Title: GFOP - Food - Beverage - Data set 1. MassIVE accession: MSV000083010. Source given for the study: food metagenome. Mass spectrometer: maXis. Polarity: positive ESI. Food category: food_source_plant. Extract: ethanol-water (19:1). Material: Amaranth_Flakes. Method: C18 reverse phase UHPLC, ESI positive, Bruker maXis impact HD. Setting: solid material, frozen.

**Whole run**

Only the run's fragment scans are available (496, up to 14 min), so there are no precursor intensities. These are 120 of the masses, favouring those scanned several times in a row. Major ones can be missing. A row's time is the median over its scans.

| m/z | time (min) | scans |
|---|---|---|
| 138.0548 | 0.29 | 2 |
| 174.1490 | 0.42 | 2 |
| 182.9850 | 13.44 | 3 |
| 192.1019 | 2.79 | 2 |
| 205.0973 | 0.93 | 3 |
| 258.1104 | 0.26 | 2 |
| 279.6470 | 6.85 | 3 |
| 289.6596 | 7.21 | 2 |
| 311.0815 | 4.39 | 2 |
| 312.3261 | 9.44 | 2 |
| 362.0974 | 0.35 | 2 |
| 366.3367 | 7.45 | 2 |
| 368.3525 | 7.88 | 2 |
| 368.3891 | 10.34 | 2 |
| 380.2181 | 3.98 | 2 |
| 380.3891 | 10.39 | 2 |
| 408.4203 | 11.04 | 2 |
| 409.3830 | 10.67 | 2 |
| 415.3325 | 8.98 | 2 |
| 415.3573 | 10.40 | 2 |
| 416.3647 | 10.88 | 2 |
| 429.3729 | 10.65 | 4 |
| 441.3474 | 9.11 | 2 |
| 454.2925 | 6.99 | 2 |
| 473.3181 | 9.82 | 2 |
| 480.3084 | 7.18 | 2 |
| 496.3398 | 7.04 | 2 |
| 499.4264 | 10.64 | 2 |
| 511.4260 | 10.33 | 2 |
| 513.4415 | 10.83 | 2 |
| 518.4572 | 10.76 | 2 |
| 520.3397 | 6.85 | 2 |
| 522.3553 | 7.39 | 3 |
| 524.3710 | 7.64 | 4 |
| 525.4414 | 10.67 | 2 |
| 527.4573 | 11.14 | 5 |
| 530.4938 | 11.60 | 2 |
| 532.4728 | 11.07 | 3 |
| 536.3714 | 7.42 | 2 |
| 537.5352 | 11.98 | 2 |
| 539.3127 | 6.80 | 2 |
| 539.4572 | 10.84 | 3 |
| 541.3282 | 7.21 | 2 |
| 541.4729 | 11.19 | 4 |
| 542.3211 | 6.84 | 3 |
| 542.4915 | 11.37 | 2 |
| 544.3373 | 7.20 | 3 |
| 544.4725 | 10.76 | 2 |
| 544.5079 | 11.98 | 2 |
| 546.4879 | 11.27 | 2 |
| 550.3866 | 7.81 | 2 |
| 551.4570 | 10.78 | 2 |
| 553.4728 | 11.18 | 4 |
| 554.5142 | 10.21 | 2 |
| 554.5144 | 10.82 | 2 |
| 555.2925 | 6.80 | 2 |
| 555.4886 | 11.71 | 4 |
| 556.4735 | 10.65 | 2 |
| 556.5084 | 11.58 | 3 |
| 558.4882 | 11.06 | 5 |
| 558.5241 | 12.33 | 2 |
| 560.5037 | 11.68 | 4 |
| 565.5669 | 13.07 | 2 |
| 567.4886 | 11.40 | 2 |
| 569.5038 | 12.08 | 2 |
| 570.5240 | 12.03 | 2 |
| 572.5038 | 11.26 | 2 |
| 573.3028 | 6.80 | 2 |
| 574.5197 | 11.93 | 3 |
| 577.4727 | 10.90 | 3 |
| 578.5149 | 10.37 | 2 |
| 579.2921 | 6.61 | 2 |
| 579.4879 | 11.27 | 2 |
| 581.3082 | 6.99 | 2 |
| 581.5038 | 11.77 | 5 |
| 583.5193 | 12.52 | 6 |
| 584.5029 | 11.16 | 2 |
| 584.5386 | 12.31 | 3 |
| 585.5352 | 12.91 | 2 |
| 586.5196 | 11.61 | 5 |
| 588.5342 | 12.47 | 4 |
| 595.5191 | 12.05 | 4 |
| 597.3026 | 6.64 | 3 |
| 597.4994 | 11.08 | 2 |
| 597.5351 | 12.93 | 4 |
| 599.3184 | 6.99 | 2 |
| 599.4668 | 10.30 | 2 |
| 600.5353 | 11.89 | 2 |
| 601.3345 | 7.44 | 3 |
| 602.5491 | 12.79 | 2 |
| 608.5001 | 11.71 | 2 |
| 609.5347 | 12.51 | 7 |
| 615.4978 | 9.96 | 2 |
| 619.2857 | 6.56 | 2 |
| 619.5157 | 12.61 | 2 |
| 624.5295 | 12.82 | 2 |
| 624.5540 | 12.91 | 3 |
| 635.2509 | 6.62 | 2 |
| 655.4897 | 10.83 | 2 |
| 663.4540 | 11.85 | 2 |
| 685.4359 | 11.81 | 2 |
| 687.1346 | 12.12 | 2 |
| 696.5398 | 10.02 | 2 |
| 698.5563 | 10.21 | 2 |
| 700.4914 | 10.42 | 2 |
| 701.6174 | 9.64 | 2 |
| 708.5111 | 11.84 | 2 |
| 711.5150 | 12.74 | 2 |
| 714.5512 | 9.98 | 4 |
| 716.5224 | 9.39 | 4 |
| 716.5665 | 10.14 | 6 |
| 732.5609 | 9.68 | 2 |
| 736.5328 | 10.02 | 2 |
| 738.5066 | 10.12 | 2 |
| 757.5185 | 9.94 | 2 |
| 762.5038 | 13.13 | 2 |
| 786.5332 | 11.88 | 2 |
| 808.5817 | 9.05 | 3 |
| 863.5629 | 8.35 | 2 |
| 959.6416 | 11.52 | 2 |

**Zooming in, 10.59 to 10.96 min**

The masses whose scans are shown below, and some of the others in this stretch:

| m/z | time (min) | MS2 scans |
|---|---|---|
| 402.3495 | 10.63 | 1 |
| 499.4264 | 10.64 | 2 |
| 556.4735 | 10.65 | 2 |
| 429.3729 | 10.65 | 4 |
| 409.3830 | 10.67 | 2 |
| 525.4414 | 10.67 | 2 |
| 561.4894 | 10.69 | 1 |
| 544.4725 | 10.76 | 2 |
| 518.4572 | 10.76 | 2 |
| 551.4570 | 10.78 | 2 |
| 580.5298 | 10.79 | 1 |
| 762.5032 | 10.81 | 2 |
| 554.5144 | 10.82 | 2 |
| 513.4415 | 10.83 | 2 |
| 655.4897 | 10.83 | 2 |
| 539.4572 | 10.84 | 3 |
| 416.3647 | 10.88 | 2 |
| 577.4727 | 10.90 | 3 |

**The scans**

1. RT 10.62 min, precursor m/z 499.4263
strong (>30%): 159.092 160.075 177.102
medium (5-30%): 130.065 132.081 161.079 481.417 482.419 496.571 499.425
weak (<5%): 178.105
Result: C32H54N2O2, seen as [M+H]+. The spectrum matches N-behenoyl-5-hydroxytryptamide, CCCCCCCCCCCCCCCCCCCCCC(=O)NCCc1c[nH]c2ccc(O)cc12 (MSI level 2). Branching and double-bond position are not determined by this spectrum.
Peak formulas, by exact mass: 130.065 C9H8N+; 132.081 C9H10N+; 159.092 C10H11N2+; 160.075 C10H10NO+; 177.102 C10H13N2O+; 481.417 C32H53N2O+ (loss of H2O); 499.425 precursor

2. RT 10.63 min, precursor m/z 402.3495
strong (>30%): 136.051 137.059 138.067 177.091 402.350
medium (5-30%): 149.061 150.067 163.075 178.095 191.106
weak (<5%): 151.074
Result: Tentative formulas, best first: C23H49NO2P+ 0.14. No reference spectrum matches.

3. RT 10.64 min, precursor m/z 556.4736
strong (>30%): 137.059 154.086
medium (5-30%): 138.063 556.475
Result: [M+H]+ of FA 28:2 amide of dopamine, C36H61NO3; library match, given at the level the spectrum supports.
Peak formulas, by exact mass: 137.059 C8H9O2+; 154.086 C8H12NO2+; 556.475 precursor

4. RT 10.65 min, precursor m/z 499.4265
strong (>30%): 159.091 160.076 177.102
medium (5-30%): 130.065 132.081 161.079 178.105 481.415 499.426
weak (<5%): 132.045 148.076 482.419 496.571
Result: Putatively N-behenoyl-5-hydroxytryptamide (C32H54N2O2, [M+H]+): CCCCCCCCCCCCCCCCCCCCCC(=O)NCCc1c[nH]c2ccc(O)cc12 Branching and double-bond position are not determined by this spectrum.
Peak formulas, by exact mass: 130.065 C9H8N+; 132.045 C8H6NO+; 132.081 C9H10N+; 148.076 C9H10NO+; 159.091 C10H11N2+; 160.076 C10H10NO+; 177.102 C10H13N2O+; 481.415 C32H53N2O+ (loss of H2O); 499.426 precursor

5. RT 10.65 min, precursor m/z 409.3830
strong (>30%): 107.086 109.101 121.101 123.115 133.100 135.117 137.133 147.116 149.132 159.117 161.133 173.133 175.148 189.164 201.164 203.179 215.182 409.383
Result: Composition C30H49+; not identified further.
Peak formulas, by exact mass: 107.086 C8H11+; 109.101 C8H13+; 121.101 C9H13+; 133.100 C10H13+; 135.117 C10H15+; 137.133 C10H17+; 147.116 C11H15+; 149.132 C11H17+; 159.117 C12H15+; 161.133 C12H17+; 175.148 C13H19+; 189.164 C14H21+; 201.164 C15H21+; 203.179 C15H23+; 409.383 precursor

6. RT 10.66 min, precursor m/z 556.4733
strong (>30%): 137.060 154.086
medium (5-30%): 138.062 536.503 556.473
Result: [M+H]+ of FA 28:2 amide of dopamine, C36H61NO3; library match, given at the level the spectrum supports.
Peak formulas, by exact mass: 137.060 C8H9O2+; 154.086 C8H12NO2+; 556.473 precursor

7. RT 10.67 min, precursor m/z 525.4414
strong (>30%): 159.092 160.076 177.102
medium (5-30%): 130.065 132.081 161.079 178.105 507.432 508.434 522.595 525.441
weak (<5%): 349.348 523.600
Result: FA 24:1 amide of serotonin, C34H56N2O2, [M+H]+ (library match).
Peak formulas, by exact mass: 130.065 C9H8N+; 132.081 C9H10N+; 159.092 C10H11N2+; 160.076 C10H10NO+; 177.102 C10H13N2O+; 349.348 C24H45O+; 507.432 C34H55N2O+ (loss of H2O); 525.441 precursor

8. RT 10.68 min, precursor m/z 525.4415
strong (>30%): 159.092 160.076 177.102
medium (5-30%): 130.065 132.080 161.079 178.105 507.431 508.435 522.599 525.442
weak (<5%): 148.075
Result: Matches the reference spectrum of FA 24:1 amide of serotonin: C34H56N2O2, ion [M+H]+.
Peak formulas, by exact mass: 130.065 C9H8N+; 132.080 C9H10N+; 148.075 C9H10NO+; 159.092 C10H11N2+; 160.076 C10H10NO+; 177.102 C10H13N2O+; 507.431 C34H55N2O+ (loss of H2O); 525.442 precursor

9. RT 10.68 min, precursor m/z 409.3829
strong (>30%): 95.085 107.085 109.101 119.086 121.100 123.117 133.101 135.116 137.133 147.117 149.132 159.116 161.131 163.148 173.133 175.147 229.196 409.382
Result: Composition C30H49+; not identified further.
Peak formulas, by exact mass: 95.085 C7H11+; 107.085 C8H11+; 109.101 C8H13+; 119.086 C9H11+; 121.100 C9H13+; 123.117 C9H15+; 133.101 C10H13+; 135.116 C10H15+; 137.133 C10H17+; 147.117 C11H15+; 149.132 C11H17+; 159.116 C12H15+; 163.148 C12H19+; 173.133 C13H17+; 175.147 C13H19+; 409.382 precursor

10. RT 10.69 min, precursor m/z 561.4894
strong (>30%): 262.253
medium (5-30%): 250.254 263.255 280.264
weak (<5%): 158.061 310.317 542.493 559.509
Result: Ion formula probably C36H65O4+. A better scan would help confirm this. Much of the strong signal is not assigned to this ion.

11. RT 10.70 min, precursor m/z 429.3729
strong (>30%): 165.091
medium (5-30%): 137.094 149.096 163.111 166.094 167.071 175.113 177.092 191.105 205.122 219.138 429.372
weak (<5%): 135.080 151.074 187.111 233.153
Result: Composition C29H49O2+; not identified further. Class: Prenol lipids.
Peak formulas, by exact mass: 135.080 C9H11O+; 149.096 C10H13O+; 163.111 C11H15O+; 165.091 C10H13O2+; 177.092 C11H13O2+; 187.111 C13H15O+; 205.122 C13H17O2+; 219.138 C14H19O2+; 233.153 C15H21O2+; 429.372 precursor
Ranked candidates for C29H48O2 [M+H]+: Cc1c(C)c2c(c(C)c1O)CCC(C)(C=CCC(C)CCCC(C)CCCC(C)C)O2 (0.26); none of these (0.74)

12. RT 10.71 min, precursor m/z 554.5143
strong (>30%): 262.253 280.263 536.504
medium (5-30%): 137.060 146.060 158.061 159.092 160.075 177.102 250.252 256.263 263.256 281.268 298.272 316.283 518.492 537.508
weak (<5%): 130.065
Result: A weak lead: Cer 34:1;O3, C34H67NO4, [M+H]+.
Peak formulas, by exact mass: 130.065 C9H8N+; 137.060 C8H9O2+; 250.252 C17H32N+; 256.263 C16H34NO+; 262.253 C18H32N+; 280.263 C18H34NO+; 518.492 C34H64NO2+ (loss of 2 H2O); 536.504 C34H66NO3+ (loss of H2O)

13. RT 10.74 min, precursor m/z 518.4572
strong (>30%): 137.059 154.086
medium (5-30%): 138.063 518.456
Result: [M+H]+ of C33H59NO3; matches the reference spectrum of CCCCCCCCCCCCCCCCCCCCCCCCC(=O)NCCc1ccc(O)c(O)c1. Branching and double-bond position are not determined by this spectrum.
Peak formulas, by exact mass: 137.059 C8H9O2+; 154.086 C8H12NO2+; 518.456 precursor

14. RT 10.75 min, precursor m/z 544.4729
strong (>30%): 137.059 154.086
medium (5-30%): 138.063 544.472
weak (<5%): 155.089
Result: C35H61NO3, seen as [M+H]+: FA 27:1 amide of dopamine.
Peak formulas, by exact mass: 137.059 C8H9O2+; 154.086 C8H12NO2+; 544.472 precursor

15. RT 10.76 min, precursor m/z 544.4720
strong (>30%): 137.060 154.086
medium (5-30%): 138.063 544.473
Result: C35H61NO3, seen as [M+H]+: FA 27:1 amide of dopamine.
Peak formulas, by exact mass: 137.060 C8H9O2+; 154.086 C8H12NO2+; 544.473 precursor

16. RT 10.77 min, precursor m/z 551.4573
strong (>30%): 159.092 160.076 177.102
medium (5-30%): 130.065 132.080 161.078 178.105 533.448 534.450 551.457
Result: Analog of FA 24:1 amide of serotonin; mass difference +26.0157, +C2H2. So [M+H]+ of C36H58N2O2. Most simply C2H2 more (two carbons and a double bond), position undetermined.
Peak formulas, by exact mass: 130.065 C9H8N+; 132.080 C9H10N+; 159.092 C10H11N2+; 160.076 C10H10NO+; 177.102 C10H13N2O+; 533.448 C36H57N2O+ (loss of H2O); 551.457 precursor

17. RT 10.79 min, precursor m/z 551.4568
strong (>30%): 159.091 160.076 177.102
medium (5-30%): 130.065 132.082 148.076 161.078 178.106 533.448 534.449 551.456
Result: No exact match. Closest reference: FA 26:1 amide of serotonin ([M+H]+ 553.4728), shifted by -2.0157 (-H2). So [M+H]+ of C36H58N2O2. Most simply two fewer hydrogens (one more ring or double bond), position undetermined.
Peak formulas, by exact mass: 130.065 C9H8N+; 132.082 C9H10N+; 148.076 C9H10NO+; 159.091 C10H11N2+; 160.076 C10H10NO+; 177.102 C10H13N2O+; 533.448 C36H57N2O+ (loss of H2O); 551.456 precursor

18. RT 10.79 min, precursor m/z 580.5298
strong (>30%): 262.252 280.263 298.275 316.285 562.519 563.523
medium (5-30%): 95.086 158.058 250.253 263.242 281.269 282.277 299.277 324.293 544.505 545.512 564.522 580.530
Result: A weak lead: Cer 36:2;O3, C36H69NO4, [M+H]+.
Peak formulas, by exact mass: 95.086 C7H11+; 250.253 C17H32N+; 262.252 C18H32N+; 280.263 C18H34NO+; 298.275 C18H36NO2+; 316.285 C18H38NO3+; 562.519 C36H68NO3+ (loss of H2O); 580.530 precursor

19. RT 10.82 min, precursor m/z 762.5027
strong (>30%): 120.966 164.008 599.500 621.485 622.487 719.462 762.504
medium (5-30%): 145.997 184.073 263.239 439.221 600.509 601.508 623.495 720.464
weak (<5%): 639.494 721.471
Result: Composition C41H74NNaO8P+; not identified further.
Peak formulas, by exact mass: 145.997 C2H6NNaO3P+; 164.008 C2H8NNaO4P+; 439.221 C21H37NaO6P+; 719.462 C39H69NaO8P+ (loss of C2H5N); 762.504 precursor

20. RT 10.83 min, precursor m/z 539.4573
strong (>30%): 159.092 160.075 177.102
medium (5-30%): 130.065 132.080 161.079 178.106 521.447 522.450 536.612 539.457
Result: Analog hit: FA 24:1 amide of serotonin | [M+H]+ | delta +14.0157 | +CH2. That gives C35H58N2O2 ([M+H]+). Likely change: one more CH2 (methylated form or homolog).
Peak formulas, by exact mass: 130.065 C9H8N+; 132.080 C9H10N+; 159.092 C10H11N2+; 160.075 C10H10NO+; 177.102 C10H13N2O+; 521.447 C35H57N2O+ (loss of H2O); 539.457 precursor

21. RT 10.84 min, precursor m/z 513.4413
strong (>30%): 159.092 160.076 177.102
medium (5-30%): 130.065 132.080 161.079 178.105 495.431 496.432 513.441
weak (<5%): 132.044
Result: [M+H]+ of C33H56N2O2; probably N-[2-(5-hydroxy-1H-indol-3-yl)ethyl]tricosanamide, CCCCCCCCCCCCCCCCCCCCCCC(=O)NCCc1c[nH]c2ccc(O)cc12 or a near isomer.
Peak formulas, by exact mass: 130.065 C9H8N+; 132.044 C8H6NO+; 132.080 C9H10N+; 159.092 C10H11N2+; 160.076 C10H10NO+; 177.102 C10H13N2O+; 495.431 C33H55N2O+ (loss of H2O); 513.441 precursor

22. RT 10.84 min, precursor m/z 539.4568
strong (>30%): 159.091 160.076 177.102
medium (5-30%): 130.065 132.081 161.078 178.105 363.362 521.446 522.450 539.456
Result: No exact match. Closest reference: FA 26:1 amide of serotonin ([M+H]+ 553.4728), shifted by -14.0157 (-CH2). Formula C35H58N2O2, [M+H]+. Probably one CH2 fewer (demethylated form or lower homolog); the site is not known.
Peak formulas, by exact mass: 130.065 C9H8N+; 132.081 C9H10N+; 159.091 C10H11N2+; 160.076 C10H10NO+; 177.102 C10H13N2O+; 363.362 C25H47O+; 521.446 C35H57N2O+ (loss of H2O); 539.456 precursor

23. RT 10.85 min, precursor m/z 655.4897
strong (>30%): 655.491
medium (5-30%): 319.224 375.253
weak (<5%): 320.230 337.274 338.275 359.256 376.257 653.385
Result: Ion C39H68NaO6+, likely [M+Na]+ of C39H68O6; structure open.
Peak formulas, by exact mass: 319.224 C18H32NaO3+; 337.274 C21H37O3+; 375.253 C23H35O4+; 655.491 precursor

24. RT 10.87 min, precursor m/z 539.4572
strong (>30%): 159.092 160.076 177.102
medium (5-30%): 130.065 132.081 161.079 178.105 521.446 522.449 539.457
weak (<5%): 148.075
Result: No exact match. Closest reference: FA 26:1 amide of serotonin ([M+H]+ 553.4728), shifted by -14.0157 (-CH2). So [M+H]+ of C35H58N2O2. Reads as one CH2 fewer (demethylated form or lower homolog).
Peak formulas, by exact mass: 130.065 C9H8N+; 132.081 C9H10N+; 148.075 C9H10NO+; 159.092 C10H11N2+; 160.076 C10H10NO+; 177.102 C10H13N2O+; 521.446 C35H57N2O+ (loss of H2O); 539.457 precursor

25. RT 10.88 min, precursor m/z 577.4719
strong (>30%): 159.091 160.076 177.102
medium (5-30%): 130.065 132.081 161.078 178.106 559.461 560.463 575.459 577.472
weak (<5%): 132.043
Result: Mass differences fit H2O to 559.461. Small ions: 159.091 C10H11N2+, 132.081 C9H10N+, 130.065 C9H8N+. Formula: undetermined. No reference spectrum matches.

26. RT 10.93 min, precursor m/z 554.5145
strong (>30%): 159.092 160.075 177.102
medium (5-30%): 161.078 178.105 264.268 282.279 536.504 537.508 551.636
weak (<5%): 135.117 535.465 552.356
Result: Ion C34H68NO4+, likely [M+H]+ of C34H67NO4; structure open. Much of the strong signal is not assigned to this ion.

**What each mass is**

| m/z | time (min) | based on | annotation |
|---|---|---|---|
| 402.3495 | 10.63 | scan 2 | unknown |
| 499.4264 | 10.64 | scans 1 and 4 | putatively N-behenoyl-5-hydroxytryptamide or an isomer, C32H54N2O2 [M+H]+ |
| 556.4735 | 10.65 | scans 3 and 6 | putatively FA 28:2 amide of dopamine, C36H61NO3 [M+H]+ |
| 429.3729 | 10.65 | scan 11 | C29H49O2+ |
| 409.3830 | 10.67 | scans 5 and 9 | C30H49+ |
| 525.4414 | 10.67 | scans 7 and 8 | putatively FA 24:1 amide of serotonin, C34H56N2O2 [M+H]+ |
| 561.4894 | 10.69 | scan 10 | tentatively C36H65O4+ (the spectrum may be mixed) |
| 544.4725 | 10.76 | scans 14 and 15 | putatively FA 27:1 amide of dopamine, C35H61NO3 [M+H]+ |
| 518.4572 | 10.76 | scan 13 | putatively CCCCCCCCCCCCCCCCCCCCCCCCC(=O)NCCc1ccc(O)c(O)c1 or an isomer, C33H59NO3 [M+H]+ |
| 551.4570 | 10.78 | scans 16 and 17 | probably C36H58N2O2 [M+H]+ |
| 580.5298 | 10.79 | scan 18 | tentatively Cer 36:2;O3, C36H69NO4 [M+H]+ |
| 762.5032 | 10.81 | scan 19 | C41H74NNaO8P+ |
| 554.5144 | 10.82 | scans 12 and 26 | tentatively Cer 34:1;O3, C34H67NO4 [M+H]+ |
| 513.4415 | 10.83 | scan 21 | likely N-[2-(5-hydroxy-1H-indol-3-yl)ethyl]tricosanamide or an isomer, C33H56N2O2 [M+H]+ |
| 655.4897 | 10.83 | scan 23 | probably C39H68O6 [M+Na]+ |
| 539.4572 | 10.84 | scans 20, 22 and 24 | probably C35H58N2O2 [M+H]+ |
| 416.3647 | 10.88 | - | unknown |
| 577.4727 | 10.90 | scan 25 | unknown |